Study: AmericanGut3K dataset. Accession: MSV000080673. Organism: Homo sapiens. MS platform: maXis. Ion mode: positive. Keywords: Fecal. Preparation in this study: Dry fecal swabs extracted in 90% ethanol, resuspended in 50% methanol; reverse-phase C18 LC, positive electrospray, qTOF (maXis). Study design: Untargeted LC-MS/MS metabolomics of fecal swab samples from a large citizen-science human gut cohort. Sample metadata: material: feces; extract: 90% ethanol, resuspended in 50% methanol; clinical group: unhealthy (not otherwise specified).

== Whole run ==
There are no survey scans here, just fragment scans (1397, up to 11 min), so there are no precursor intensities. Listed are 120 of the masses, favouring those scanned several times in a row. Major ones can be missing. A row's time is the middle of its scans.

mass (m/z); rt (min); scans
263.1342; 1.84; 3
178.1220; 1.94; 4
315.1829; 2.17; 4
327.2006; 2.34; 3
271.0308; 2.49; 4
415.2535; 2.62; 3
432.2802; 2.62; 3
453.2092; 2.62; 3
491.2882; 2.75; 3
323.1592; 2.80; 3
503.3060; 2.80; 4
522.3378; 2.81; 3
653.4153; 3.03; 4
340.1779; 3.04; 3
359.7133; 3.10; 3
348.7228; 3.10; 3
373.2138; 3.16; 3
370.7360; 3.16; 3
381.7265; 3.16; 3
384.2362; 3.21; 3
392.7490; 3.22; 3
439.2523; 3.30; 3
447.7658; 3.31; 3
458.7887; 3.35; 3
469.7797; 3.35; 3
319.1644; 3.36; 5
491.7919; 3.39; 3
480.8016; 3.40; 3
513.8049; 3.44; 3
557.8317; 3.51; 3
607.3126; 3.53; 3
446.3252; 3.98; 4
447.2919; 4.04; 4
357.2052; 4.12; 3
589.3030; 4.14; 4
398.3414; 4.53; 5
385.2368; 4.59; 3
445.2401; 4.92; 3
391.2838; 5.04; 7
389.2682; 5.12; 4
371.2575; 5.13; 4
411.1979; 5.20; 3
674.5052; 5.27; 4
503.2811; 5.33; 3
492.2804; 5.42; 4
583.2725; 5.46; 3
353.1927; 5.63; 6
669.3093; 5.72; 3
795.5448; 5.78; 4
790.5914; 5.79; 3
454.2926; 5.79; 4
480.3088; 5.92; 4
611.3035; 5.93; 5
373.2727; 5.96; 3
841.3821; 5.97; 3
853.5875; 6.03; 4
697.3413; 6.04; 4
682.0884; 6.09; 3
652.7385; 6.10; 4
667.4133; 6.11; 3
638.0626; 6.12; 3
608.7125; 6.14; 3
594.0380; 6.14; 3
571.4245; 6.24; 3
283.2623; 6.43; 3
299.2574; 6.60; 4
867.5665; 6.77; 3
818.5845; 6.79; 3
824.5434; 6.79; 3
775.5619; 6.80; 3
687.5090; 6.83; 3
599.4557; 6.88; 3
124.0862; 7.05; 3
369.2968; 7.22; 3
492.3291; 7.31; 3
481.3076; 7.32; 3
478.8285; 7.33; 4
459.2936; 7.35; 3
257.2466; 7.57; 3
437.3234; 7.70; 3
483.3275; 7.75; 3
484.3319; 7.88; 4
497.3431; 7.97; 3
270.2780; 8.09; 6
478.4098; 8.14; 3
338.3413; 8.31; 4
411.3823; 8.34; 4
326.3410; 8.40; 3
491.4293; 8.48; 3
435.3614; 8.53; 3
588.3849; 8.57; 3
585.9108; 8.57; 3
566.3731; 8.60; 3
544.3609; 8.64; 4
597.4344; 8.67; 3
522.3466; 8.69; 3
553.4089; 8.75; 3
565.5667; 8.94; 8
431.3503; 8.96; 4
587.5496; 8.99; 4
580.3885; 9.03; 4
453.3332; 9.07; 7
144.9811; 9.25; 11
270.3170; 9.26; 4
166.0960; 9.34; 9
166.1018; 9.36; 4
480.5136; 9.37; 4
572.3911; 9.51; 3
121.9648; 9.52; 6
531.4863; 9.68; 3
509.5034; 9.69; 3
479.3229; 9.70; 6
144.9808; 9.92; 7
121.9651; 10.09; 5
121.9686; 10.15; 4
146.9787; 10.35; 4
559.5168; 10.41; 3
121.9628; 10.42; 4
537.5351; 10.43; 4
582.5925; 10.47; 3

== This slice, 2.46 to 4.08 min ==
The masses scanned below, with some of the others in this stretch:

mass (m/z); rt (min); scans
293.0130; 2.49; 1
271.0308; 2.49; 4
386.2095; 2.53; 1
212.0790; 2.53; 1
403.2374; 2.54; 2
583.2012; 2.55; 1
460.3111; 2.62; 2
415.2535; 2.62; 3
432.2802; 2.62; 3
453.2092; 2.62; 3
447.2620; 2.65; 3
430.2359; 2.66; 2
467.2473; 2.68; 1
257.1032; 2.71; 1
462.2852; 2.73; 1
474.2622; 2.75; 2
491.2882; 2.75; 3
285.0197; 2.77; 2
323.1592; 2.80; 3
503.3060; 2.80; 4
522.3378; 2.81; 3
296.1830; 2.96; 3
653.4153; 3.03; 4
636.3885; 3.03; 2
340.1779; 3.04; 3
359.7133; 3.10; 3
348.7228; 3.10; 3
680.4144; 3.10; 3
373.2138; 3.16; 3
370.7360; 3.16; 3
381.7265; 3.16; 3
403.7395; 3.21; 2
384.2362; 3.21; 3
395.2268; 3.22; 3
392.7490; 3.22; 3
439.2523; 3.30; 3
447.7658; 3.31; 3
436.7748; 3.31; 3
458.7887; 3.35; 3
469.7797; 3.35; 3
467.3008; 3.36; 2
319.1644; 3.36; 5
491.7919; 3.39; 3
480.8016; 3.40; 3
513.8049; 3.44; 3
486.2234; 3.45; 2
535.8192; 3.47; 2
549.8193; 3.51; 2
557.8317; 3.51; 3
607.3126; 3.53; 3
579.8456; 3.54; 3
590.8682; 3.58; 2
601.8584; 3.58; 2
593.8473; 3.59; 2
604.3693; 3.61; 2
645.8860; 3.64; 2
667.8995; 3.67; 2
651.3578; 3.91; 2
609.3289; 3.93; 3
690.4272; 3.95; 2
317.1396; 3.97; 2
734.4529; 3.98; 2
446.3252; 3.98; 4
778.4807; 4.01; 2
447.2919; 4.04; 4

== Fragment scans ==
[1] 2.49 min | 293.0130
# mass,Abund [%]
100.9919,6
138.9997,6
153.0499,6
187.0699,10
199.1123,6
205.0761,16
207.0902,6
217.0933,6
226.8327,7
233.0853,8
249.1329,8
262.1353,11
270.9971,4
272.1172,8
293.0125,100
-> Ion formula C9H10N4NaO2S2+; adduct and structure open. Another ion of the same compound would help confirm this.

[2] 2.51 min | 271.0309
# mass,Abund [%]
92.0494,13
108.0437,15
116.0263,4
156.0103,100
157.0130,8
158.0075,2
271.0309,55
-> [M+H]+, C9H10N4O2S2, Cc1nnc(NS(=O)(=O)c2ccc(N)cc2)s1, sulfamethizole [level 2].
Peak formulas, by exact mass:
- 271.0309 = C9H11N4O2S2+ precursor
- 156.0103 = C6H6NO2S+
- 108.0437 = C6H6NO+
- 92.0494 = C6H6N+

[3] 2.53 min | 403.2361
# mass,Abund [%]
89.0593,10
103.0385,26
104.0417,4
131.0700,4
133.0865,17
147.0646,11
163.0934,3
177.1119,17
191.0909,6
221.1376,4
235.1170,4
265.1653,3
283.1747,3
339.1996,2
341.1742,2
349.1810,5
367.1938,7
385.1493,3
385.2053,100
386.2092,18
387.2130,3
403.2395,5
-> Reads as magnesium adduct ion (MgC14H36N4O6Na+). (p = 0.73)

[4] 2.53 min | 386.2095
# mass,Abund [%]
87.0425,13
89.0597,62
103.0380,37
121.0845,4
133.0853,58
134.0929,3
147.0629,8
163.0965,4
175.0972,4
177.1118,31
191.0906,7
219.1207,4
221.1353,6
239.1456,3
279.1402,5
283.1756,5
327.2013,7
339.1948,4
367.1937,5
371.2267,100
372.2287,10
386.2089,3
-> Reads as magnesium adduct ion (MgC13H34N2O9+). This scan alone may not settle the call. (p = 0.59)

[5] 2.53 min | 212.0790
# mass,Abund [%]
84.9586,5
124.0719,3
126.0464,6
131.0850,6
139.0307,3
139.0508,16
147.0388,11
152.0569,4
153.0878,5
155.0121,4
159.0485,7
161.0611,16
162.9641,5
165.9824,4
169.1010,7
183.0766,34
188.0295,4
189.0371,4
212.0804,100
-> Precursor loses C2H4O2 to 152.0569.

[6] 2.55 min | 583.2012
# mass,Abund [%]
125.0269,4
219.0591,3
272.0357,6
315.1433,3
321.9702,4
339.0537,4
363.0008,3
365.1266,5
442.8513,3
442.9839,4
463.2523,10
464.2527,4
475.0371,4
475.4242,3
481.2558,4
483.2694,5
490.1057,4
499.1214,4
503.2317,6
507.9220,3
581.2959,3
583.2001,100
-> Precursor loses HPO3 to 503.2317.

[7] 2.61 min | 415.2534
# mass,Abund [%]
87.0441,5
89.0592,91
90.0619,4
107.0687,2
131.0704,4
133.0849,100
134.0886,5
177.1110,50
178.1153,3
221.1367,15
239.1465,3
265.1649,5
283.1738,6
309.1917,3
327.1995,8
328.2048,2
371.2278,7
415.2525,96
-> Neutral formula C18H38O10 ([M+H]+); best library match Nonaethylene glycol, SMILES OCCOCCOCCOCCOCCOCCOCCOCCOCCO.
Peak formulas, by exact mass:
- 415.2525 = C18H39O10+ precursor
- 371.2278 = C16H35O9+ (loss of C2H4O)
- 327.1995 = C14H31O8+ (loss of C4H8O2)
- 309.1917 = C14H29O7+
- 283.1738 = C12H27O7+
- 265.1649 = C12H25O6+
- 221.1367 = C10H21O5+
- 177.1110 = C8H17O4+
- 133.0849 = C6H13O3+
- 131.0704 = C6H11O3+
- 89.0592 = C4H9O2+
- 87.0441 = C4H7O2+

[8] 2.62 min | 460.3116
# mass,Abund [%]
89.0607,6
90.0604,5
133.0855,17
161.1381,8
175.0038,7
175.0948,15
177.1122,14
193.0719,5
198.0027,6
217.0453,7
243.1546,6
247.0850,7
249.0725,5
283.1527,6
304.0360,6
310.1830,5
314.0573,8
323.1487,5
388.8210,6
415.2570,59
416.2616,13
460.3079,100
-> Tentative composition C20H46NO10+. This scan alone may not settle the call.

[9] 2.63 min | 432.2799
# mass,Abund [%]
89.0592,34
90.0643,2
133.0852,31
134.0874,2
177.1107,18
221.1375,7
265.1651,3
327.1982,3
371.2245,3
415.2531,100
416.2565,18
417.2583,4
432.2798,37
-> Appears at about the same time as scan 7, and the two masses fit one molecule, C18H38O10, as [M+H]+ there and [M+NH4]+ here. [M+NH4]+ of C18H38O10, probably Nonaethylene glycol, OCCOCCOCCOCCOCCOCCOCCOCCOCCO. (p = 0.87). Class: Organooxygen compounds.
Peak formulas, by exact mass:
- 432.2798 = C18H42NO10+ precursor
- 415.2531 = C18H39O10+ (loss of NH3)
- 221.1375 = C10H21O5+
- 177.1107 = C8H17O4+
- 133.0852 = C6H13O3+
- 89.0592 = C4H9O2+
Possible structures for C18H38O10 [M+NH4]+ (probability):
- Nonaethylene glycol, OCCOCCOCCOCCOCCOCCOCCOCCOCCO, p=87%
- none of these, p=13%

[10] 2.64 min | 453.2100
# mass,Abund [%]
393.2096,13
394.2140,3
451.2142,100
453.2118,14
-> Elutes with scan 7, and together they fit one molecule, C18H38O10, as [M+H]+ there and [M+K]+ here. So this ion is probably C18H38KO10+.

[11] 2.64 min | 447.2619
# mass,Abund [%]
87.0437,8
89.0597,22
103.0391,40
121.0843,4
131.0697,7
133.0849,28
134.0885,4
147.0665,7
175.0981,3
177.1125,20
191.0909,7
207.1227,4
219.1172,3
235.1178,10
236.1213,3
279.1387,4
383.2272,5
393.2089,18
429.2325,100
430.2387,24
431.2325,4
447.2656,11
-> By mass alone: 103.0391 C4H7O3+, 89.0597 C4H9O2+, 87.0437 C4H7O2+.

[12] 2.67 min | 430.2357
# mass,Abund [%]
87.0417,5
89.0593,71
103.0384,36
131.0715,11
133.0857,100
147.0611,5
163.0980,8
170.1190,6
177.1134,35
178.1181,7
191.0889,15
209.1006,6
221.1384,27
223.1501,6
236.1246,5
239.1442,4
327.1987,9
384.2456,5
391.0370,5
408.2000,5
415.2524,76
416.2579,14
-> By mass alone: 103.0384 C4H7O3+, 89.0593 C4H9O2+.

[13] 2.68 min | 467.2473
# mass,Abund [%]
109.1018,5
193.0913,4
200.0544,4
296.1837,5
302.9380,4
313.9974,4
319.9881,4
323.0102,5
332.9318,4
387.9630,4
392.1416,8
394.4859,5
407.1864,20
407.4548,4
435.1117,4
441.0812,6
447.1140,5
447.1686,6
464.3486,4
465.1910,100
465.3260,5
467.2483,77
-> Tentative composition C19H40NaO11+. Another ion of the same compound would help confirm this.

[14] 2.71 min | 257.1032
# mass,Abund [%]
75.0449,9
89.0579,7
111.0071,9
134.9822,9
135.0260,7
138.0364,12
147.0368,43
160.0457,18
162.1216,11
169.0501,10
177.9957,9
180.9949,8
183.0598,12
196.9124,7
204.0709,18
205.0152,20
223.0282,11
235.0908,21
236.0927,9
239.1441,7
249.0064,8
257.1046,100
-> By mass alone: 111.0071 C5H3O3+, 75.0449 C3H7O2+.

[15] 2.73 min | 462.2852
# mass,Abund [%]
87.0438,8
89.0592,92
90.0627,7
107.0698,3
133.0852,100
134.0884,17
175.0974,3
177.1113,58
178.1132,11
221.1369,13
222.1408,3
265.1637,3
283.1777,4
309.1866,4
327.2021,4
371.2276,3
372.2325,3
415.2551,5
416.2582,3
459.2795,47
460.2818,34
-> By mass alone: 89.0592 C4H9O2+, 87.0438 C4H7O2+. Ranked ion formulas (unconfirmed): C26H40NO6+, score 0.19.

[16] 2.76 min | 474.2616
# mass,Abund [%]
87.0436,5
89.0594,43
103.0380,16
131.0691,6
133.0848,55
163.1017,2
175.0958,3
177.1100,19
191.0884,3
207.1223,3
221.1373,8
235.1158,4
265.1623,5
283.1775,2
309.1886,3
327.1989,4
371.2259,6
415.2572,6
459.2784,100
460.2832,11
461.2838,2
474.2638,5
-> By mass alone: 103.0380 C4H7O3+, 89.0594 C4H9O2+, 87.0436 C4H7O2+.

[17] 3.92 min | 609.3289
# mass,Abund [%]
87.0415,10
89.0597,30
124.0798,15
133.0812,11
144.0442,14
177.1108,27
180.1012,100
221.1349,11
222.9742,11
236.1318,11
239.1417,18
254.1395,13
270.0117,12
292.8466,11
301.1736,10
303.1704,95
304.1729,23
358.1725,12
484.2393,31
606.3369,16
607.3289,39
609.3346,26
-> Likely formula C33H44N4O7 ([M+H]+, ion C33H45N4O7+). (p = 0.79). Class: Tetrapyrroles and derivatives. This scan alone may not settle the call.
Peak formulas, by exact mass:
- 358.1725 = C16H26N2O7+•
- 303.1704 = C17H23N2O3+
- 301.1736 = C14H25N2O5+
- 254.1395 = C13H20NO4+
- 239.1417 = C17H19O+
- 236.1318 = C16H16N2+•
- 180.1012 = C10H14NO2+
- 144.0442 = C9H6NO+
Possible structures for C33H44N4O7 [M+H]+ (probability):
- CCC1=C(C)C(Cc2[nH]c(Cc3[nH]c(CC4NC(=O)C(C)=C4CCO)c(C)c3CCC(=O)O)c(CCC(=O)O)c2C)NC1=O, p=22%
- CC=C1C(=O)NC(Cc2[nH]c(Cc3[nH]c(=CC4NC(=O)C(C)C4CC)c(=CO)c3CCC(=O)O)c(CCC(=O)O)c2C)C1C, p=3%
- CCC1C(=O)NC(Cc2[nH]c(Cc3[nH]c(C=C4NC(=O)C(C)C4CC)c(C)c3CCC(=O)O)c(CCC(=O)O)c2C)C1=CO, p=3%
- none of these, p=72%

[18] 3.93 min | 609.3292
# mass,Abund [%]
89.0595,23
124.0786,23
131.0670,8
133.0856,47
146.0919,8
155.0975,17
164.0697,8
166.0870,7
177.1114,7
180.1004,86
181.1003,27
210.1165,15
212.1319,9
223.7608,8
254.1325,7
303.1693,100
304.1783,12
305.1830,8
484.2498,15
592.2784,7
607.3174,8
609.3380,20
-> Likely formula C33H44N4O7 ([M+H]+, ion C33H45N4O7+). (p = 0.76).
Peak formulas, by exact mass:
- 484.2498 = C31H34NO4+
- 304.1783 = C20H22N3+
- 303.1693 = C17H23N2O3+
- 254.1325 = C8H20N3O6+
- 181.1003 = C14H13+
- 164.0697 = C9H10NO2+
- 146.0919 = C5H12N3O2+

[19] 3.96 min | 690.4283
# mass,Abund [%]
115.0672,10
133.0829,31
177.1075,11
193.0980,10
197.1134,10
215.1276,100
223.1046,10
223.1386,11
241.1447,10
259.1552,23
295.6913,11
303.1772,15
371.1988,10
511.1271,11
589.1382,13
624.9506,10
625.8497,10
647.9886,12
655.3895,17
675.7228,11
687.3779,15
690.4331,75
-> Precursor loses H2O + NH3 to 655.3895.

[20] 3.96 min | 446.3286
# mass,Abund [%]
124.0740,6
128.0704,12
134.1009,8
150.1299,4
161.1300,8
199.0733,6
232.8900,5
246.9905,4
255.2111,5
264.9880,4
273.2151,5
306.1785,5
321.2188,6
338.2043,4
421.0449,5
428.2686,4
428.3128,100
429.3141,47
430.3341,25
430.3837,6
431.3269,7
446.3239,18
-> Ion formula C27H44NO4+; adduct and structure open. This scan alone may not settle the call. (p = 0.92).
Peak formulas, by exact mass:
- 446.3239 = C27H44NO4+ precursor
- 428.3128 = C27H42NO3+ (loss of H2O)
- 255.2111 = C19H27+
- 128.0704 = C6H10NO2+

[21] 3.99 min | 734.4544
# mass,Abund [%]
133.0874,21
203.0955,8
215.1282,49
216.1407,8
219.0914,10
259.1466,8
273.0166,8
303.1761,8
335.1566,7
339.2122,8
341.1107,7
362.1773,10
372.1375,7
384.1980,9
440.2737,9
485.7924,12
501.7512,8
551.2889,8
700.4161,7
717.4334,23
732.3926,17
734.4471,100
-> Ion formula C33H68NO16+; adduct and structure open. This scan alone may not settle the call.

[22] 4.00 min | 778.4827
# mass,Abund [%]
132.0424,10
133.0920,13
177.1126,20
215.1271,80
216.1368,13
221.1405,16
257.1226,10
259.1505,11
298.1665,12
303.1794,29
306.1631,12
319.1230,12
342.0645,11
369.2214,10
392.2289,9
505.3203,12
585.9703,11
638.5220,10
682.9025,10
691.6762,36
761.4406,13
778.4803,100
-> Tentative composition C35H72NO17+. This scan alone may not settle the call. (p = 0.88).
Peak formulas, by exact mass:
- 778.4803 = C35H72NO17+ precursor
- 392.2289 = C18H34NO8+
- 369.2214 = C27H29O+
- 342.0645 = C10H16NO12+
- 319.1230 = C10H23O11+
- 303.1794 = C15H27O6+
- 257.1226 = C9H21O8+
- 221.1405 = C13H19NO2+•
- 216.1368 = C14H18NO+
- 215.1271 = C11H19O4+
- 177.1126 = C8H17O4+

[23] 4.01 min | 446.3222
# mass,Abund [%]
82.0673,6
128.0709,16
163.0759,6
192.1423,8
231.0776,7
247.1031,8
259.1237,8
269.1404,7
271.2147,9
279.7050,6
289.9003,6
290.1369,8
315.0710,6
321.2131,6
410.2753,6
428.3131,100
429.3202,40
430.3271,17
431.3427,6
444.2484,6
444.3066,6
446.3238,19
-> Tentative composition C25H45NNaO4+. This scan alone may not settle the call. (p = 0.85).
Peak formulas, by exact mass:
- 446.3238 = C25H45NNaO4+ precursor
- 429.3202 = C25H44NNaO3+•
- 428.3131 = C25H43NNaO3+ (loss of H2O)
- 290.1369 = C14H21NNaO4+
- 163.0759 = C10H11O2+
- 128.0709 = C6H10NO2+

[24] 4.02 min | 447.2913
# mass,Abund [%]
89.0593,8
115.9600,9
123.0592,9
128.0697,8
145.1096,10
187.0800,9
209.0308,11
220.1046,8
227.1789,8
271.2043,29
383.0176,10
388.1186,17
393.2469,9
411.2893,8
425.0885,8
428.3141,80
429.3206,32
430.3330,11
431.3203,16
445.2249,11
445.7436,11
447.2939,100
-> Tentative composition C21H44NaO8+. Another ion of the same compound would help confirm this. Much of the strong signal is not assigned to this ion.

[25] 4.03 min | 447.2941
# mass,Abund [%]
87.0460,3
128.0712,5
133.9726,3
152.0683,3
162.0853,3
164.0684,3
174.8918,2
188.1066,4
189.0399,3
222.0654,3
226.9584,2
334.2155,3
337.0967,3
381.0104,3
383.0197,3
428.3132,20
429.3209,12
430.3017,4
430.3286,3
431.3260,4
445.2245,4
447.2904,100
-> By mass alone: 128.0712 C6H10NO2+.

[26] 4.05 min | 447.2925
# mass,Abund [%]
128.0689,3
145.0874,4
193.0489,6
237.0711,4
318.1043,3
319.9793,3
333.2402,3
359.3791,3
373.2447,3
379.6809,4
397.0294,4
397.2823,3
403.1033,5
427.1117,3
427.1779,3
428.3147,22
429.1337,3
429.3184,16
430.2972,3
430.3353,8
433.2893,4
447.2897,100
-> Tentative composition C21H44NaO8+. Another ion of the same compound would help confirm this.

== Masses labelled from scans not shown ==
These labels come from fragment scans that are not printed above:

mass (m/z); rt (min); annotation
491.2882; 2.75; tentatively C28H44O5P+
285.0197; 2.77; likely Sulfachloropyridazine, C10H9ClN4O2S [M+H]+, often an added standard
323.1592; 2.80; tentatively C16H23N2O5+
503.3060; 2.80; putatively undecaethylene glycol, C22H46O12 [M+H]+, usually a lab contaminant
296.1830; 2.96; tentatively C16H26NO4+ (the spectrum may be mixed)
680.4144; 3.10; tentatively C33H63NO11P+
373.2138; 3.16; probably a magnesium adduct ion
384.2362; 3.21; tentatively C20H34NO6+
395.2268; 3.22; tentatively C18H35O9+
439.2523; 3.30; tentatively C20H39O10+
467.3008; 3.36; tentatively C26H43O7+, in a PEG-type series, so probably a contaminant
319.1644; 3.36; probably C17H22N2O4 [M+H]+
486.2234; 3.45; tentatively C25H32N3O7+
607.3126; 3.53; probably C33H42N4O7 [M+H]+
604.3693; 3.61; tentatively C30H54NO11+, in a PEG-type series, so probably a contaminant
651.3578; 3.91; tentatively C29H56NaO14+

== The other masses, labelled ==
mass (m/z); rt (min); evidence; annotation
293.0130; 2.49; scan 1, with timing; probably [M+Na]+ of the molecule that gives 271.0308 (putatively sulfamethizole), often an added standard
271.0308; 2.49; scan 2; putatively sulfamethizole, C9H10N4O2S2 [M+H]+, often an added standard
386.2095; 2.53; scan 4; probably a magnesium adduct ion, in a PEG-type series, so probably a contaminant
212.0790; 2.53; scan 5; unassigned
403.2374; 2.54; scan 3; probably a magnesium adduct ion
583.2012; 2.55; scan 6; unassigned
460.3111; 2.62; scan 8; tentatively C20H46NO10+
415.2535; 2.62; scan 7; putatively Nonaethylene glycol, C18H38O10 [M+H]+, usually a lab contaminant
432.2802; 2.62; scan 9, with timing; probably [M+NH4]+ of the molecule that gives 415.2535 (putatively Nonaethylene glycol), usually a lab contaminant
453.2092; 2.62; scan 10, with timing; probably [M+K]+ of the molecule that gives 415.2535 (putatively Nonaethylene glycol), usually a lab contaminant
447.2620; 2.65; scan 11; unassigned
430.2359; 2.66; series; likely a PEG-type polymer or detergent, one of a series 44.026 Da apart in neutral mass
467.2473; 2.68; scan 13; tentatively C19H40NaO11+
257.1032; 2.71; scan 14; unassigned
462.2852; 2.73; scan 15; unassigned
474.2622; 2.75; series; likely a PEG-type polymer or detergent, one of a series 44.026 Da apart in neutral mass
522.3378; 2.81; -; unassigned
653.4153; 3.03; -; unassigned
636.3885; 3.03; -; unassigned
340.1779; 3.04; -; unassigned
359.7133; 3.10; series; likely a PEG-type polymer or detergent, one of a series 44.026 Da apart in neutral mass
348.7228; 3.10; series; likely a PEG-type polymer or detergent, one of a series 44.026 Da apart in neutral mass
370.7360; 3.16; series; likely a PEG-type polymer or detergent, one of a series 44.026 Da apart in neutral mass
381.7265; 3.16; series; likely a PEG-type polymer or detergent, one of a series 44.026 Da apart in neutral mass
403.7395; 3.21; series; likely a PEG-type polymer or detergent, one of a series 44.026 Da apart in neutral mass
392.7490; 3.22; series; likely a PEG-type polymer or detergent, one of a series 44.026 Da apart in neutral mass
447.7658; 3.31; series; likely a PEG-type polymer or detergent, one of a series 44.026 Da apart in neutral mass
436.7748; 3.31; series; likely a PEG-type polymer or detergent, one of a series 44.026 Da apart in neutral mass
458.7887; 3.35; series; likely a PEG-type polymer or detergent, one of a series 44.026 Da apart in neutral mass
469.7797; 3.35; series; likely a PEG-type polymer or detergent, one of a series 44.026 Da apart in neutral mass
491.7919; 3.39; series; likely a PEG-type polymer or detergent, one of a series 44.026 Da apart in neutral mass
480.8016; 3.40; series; likely a PEG-type polymer or detergent, one of a series 44.026 Da apart in neutral mass
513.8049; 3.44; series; likely a PEG-type polymer or detergent, one of a series 44.026 Da apart in neutral mass
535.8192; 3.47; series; likely a PEG-type polymer or detergent, one of a series 44.026 Da apart in neutral mass
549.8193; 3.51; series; likely a PEG-type polymer or detergent, one of a series 44.026 Da apart in neutral mass
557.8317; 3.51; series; likely a PEG-type polymer or detergent, one of a series 44.026 Da apart in neutral mass
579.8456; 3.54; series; likely a PEG-type polymer or detergent, one of a series 44.026 Da apart in neutral mass
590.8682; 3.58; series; likely a PEG-type polymer or detergent, one of a series 44.026 Da apart in neutral mass
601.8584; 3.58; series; likely a PEG-type polymer or detergent, one of a series 44.026 Da apart in neutral mass
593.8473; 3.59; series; likely a PEG-type polymer or detergent, one of a series 44.026 Da apart in neutral mass
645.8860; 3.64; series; likely a PEG-type polymer or detergent, one of a series 44.026 Da apart in neutral mass
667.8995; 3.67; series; likely a PEG-type polymer or detergent, one of a series 44.026 Da apart in neutral mass
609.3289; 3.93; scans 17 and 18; probably C33H44N4O7 [M+H]+
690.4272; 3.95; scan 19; unassigned
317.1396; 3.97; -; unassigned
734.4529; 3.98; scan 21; probably C33H68NO16+
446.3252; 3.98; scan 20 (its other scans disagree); probably C27H44NO4+
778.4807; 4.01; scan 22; tentatively C35H72NO17+
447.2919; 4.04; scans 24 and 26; tentatively C21H44NaO8+ (the spectrum may be mixed)

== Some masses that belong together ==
- At 2.49 min, 2 masses probably come from one molecule, putatively sulfamethizole (C9H10N4O2S2), often an added standard: 271.0308 [M+H]+ and 293.0130 [M+Na]+.
- At 2.62 min, 3 masses probably come from one molecule, putatively Nonaethylene glycol (C18H38O10), usually a lab contaminant: 415.2535 [M+H]+, 432.2802 [M+NH4]+ and 453.2092 [M+K]+.